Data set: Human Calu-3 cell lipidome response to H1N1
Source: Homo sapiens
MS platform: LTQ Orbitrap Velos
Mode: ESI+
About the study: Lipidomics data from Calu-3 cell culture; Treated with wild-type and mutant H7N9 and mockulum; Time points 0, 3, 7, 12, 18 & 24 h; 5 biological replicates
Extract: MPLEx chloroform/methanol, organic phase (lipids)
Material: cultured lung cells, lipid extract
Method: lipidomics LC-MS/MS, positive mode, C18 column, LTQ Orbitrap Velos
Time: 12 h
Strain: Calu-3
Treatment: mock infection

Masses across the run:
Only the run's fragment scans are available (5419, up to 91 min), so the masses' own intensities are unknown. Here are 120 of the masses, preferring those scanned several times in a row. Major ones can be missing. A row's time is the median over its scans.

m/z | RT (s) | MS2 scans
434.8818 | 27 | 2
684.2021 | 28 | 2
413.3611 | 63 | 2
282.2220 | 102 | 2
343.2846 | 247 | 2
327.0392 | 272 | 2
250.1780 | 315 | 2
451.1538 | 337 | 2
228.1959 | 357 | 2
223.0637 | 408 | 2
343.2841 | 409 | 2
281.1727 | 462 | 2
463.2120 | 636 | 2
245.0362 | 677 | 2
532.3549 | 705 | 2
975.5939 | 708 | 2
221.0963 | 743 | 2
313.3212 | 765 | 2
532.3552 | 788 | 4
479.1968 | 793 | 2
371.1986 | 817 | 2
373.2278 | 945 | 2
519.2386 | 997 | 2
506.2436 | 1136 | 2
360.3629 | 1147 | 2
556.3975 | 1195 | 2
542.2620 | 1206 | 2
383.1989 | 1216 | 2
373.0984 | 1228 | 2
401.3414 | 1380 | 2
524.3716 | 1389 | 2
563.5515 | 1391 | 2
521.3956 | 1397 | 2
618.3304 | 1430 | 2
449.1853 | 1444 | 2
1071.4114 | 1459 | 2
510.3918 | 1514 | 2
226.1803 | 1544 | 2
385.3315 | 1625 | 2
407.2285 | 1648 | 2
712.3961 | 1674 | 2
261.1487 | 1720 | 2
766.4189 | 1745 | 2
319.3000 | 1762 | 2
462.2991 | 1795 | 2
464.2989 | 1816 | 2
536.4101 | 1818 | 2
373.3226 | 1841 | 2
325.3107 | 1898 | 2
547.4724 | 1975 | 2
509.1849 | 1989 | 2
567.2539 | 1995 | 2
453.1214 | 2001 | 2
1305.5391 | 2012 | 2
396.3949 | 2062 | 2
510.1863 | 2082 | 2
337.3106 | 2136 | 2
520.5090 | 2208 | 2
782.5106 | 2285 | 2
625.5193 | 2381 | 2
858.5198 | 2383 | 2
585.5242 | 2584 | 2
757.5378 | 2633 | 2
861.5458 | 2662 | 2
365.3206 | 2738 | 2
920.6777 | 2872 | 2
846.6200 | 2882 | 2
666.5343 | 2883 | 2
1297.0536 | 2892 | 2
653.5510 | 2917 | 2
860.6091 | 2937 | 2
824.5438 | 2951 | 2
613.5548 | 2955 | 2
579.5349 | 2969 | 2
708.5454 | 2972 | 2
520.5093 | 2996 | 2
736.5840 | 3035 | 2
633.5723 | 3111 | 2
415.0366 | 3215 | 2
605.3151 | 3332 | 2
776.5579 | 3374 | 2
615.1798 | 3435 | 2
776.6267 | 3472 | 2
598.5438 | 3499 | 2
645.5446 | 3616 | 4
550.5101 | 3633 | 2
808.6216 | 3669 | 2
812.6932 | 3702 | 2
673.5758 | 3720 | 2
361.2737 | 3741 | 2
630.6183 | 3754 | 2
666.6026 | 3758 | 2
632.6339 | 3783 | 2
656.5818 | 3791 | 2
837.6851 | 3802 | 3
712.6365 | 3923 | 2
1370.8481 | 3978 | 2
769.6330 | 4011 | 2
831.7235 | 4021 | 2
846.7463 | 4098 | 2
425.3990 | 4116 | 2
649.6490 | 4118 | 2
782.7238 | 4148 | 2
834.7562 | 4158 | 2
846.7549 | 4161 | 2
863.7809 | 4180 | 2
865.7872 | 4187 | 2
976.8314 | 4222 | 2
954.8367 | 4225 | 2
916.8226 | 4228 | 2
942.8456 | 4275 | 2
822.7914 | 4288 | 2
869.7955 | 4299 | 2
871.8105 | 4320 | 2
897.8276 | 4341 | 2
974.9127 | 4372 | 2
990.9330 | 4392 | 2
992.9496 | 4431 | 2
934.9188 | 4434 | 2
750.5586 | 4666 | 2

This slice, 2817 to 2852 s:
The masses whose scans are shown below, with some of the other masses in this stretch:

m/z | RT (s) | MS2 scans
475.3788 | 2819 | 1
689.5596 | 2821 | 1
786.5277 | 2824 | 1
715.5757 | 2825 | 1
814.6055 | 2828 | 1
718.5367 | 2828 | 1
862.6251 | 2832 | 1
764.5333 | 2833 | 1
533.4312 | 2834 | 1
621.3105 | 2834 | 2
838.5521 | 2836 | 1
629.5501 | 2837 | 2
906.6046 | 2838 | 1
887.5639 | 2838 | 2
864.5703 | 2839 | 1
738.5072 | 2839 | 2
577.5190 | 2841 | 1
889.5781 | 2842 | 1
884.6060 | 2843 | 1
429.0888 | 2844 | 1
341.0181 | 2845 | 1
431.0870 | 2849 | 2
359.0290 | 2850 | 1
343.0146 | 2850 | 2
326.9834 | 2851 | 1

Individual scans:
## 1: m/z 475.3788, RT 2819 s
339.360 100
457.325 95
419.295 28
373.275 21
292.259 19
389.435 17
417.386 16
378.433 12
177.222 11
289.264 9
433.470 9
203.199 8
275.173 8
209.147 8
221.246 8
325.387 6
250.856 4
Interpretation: Ion formula probably C30H51O4+. This scan alone may not settle the call.

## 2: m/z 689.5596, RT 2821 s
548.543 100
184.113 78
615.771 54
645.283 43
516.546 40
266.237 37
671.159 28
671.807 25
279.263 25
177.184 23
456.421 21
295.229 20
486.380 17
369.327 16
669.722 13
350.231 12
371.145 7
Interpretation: Likely the lipid PE-Cer 36:1;O2 (C38H77N2O6P, [M+H]+).

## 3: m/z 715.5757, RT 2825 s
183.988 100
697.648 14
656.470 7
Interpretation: Formula candidates: C40H80N2O6P+, score 0.15. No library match.

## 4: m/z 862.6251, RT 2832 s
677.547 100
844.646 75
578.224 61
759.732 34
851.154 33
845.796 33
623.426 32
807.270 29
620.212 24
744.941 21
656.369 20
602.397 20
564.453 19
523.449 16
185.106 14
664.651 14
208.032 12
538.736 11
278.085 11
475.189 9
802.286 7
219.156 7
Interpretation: Ion formula probably C46H88NO13+. Another ion of the same compound would help confirm this. Much of the strong signal is not assigned to this ion.

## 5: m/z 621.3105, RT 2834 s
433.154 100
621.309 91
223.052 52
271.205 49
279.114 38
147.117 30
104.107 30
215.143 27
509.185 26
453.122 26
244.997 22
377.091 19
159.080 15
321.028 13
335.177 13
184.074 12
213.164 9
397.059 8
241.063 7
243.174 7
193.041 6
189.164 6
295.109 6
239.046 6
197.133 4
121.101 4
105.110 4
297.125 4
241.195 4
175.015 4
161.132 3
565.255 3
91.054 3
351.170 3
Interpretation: Ion C33H51O7P2+, likely [M+H]+ of C33H50O7P2; structure open.
Fragment ions:
  121.101 C9H13+
  147.117 C11H15+
  159.080 C11H11O+
  189.164 C14H21+
  197.133 C15H17+
  213.164 C16H21+
  215.143 C15H19O+
  223.052 C11H12O3P+
  239.046 C11H12O4P+
  241.063 C11H14O4P+
  243.174 C17H23O+
  244.997 C5H11O7P2+
  271.205 C19H27O+
  279.114 C15H20O3P+
  321.028 C11H15O7P2+
  335.177 C19H28O3P+
  377.091 C15H23O7P2+
  397.059 C17H19O7P2+
  433.154 C19H31O7P2+
  453.122 C21H27O7P2+
  509.185 C25H35O7P2+
  621.309 precursor

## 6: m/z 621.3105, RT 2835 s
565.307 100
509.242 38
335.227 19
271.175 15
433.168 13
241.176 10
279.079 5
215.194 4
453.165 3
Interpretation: The ion is C33H51O7P2+. This scan alone may not settle the call.

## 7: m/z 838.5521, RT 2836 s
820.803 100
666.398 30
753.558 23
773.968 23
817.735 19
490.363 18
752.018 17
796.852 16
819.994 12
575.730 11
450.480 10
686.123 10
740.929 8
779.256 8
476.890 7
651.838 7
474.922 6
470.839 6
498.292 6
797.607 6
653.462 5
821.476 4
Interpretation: Ion formula probably C46H79NO10P+. The selected precursor is its M+2 isotope peak.

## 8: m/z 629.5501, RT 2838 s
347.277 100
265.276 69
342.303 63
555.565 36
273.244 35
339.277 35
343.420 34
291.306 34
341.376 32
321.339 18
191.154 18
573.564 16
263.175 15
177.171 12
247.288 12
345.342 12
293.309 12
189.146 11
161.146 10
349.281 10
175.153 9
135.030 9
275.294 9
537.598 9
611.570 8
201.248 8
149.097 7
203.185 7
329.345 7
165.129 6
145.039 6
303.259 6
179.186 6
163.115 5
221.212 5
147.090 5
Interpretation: The ion is C41H73O4+. This scan alone may not settle the call.

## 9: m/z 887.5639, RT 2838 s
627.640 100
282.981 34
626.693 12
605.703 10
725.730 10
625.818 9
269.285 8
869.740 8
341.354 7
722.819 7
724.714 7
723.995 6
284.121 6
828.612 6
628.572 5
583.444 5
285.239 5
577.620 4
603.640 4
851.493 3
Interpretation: Ion formula probably C47H84O13P+. This scan alone may not settle the call.

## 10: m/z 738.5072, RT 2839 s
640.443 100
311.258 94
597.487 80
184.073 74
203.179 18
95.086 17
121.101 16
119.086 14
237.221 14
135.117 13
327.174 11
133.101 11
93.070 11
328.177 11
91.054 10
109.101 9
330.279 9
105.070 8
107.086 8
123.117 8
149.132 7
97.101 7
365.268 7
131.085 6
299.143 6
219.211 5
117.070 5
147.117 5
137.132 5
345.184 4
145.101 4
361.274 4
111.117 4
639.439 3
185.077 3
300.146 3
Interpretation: The ion is C41H73NO8P+.
Fragment ions:
  91.054 C7H7+
  93.070 C7H9+
  95.086 C7H11+
  97.101 C7H13+
  105.070 C8H9+
  107.086 C8H11+
  109.101 C8H13+
  117.070 C9H9+
  119.086 C9H11+
  121.101 C9H13+
  123.117 C9H15+
  131.085 C10H11+
  133.101 C10H13+
  135.117 C10H15+
  137.132 C10H17+
  147.117 C11H15+
  149.132 C11H17+
  184.073 C5H15NO4P+
  203.179 C15H23+
  219.211 C16H27+
  237.221 C16H29O+
  299.143 C22H19O+
  311.258 C19H35O3+
  327.174 C24H23O+
  330.279 C22H36NO+
  365.268 C22H37O4+
  597.487 C39H65O4+

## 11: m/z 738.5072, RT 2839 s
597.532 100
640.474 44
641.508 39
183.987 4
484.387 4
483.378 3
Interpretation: The ion is C41H73NO8P+. This scan alone may not settle the call.

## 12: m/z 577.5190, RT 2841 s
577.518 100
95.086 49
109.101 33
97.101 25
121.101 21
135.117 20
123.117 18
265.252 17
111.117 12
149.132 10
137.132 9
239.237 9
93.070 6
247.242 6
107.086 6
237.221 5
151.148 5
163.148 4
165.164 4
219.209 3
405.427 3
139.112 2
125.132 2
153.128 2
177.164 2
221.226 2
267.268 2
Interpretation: The ion is C37H69O4+.
Fragment ions:
  93.070 C7H9+
  95.086 C7H11+
  97.101 C7H13+
  107.086 C8H11+
  109.101 C8H13+
  111.117 C8H15+
  121.101 C9H13+
  123.117 C9H15+
  125.132 C9H17+
  135.117 C10H15+
  137.132 C10H17+
  139.112 C9H15O+
  149.132 C11H17+
  151.148 C11H19+
  153.128 C10H17O+
  163.148 C12H19+
  165.164 C12H21+
  177.164 C13H21+
  237.221 C16H29O+
  239.237 C16H31O+
  247.242 C18H31+
  265.252 C18H33O+
  577.518 precursor

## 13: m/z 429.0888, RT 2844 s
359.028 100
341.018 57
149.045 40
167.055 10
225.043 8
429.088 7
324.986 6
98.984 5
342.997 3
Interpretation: Likely siloxane background ion.

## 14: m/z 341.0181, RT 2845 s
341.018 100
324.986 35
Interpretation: Formula candidates: C14H14ClN2O2S2+, score 0.48. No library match.

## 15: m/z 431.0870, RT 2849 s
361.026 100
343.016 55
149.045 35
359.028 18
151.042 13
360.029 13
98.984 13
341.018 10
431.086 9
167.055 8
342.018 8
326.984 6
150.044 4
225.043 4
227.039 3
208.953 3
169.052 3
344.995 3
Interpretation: Likely metal adduct ion.

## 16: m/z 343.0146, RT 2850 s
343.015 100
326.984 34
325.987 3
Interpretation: Formula candidates: C13H12ClN2O5S+, score 0.29. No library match.

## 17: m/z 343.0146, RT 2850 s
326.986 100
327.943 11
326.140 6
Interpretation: Likely inorganic or metal-containing ion.

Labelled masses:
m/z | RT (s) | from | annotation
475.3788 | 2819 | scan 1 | tentatively C30H51O4+
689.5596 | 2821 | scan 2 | likely PE-Cer 36:1;O2, C38H77N2O6P [M+H]+
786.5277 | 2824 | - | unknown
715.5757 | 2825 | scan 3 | unknown
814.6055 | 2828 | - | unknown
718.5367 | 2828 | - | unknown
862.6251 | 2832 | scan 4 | tentatively C46H88NO13+ (the spectrum may be mixed)
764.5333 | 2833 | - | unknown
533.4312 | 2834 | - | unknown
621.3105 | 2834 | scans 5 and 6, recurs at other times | probably C33H50O7P2 [M+H]+ (perhaps background, or a peak's tail)
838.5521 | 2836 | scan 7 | perhaps an isotope peak of C46H79NO10P+
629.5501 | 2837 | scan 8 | probably C41H73O4+
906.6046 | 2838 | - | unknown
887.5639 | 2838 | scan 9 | tentatively C47H84O13P+
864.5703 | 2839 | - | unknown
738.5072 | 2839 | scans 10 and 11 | C41H73NO8P+
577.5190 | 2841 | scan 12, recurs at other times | C37H69O4+ (perhaps background, or a peak's tail)
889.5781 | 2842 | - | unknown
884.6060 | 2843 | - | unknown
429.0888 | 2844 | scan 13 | probably a siloxane background ion
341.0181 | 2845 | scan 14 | unknown
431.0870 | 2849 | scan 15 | probably a metal adduct ion
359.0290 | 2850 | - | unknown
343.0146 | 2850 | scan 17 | probably an inorganic or metal-containing ion
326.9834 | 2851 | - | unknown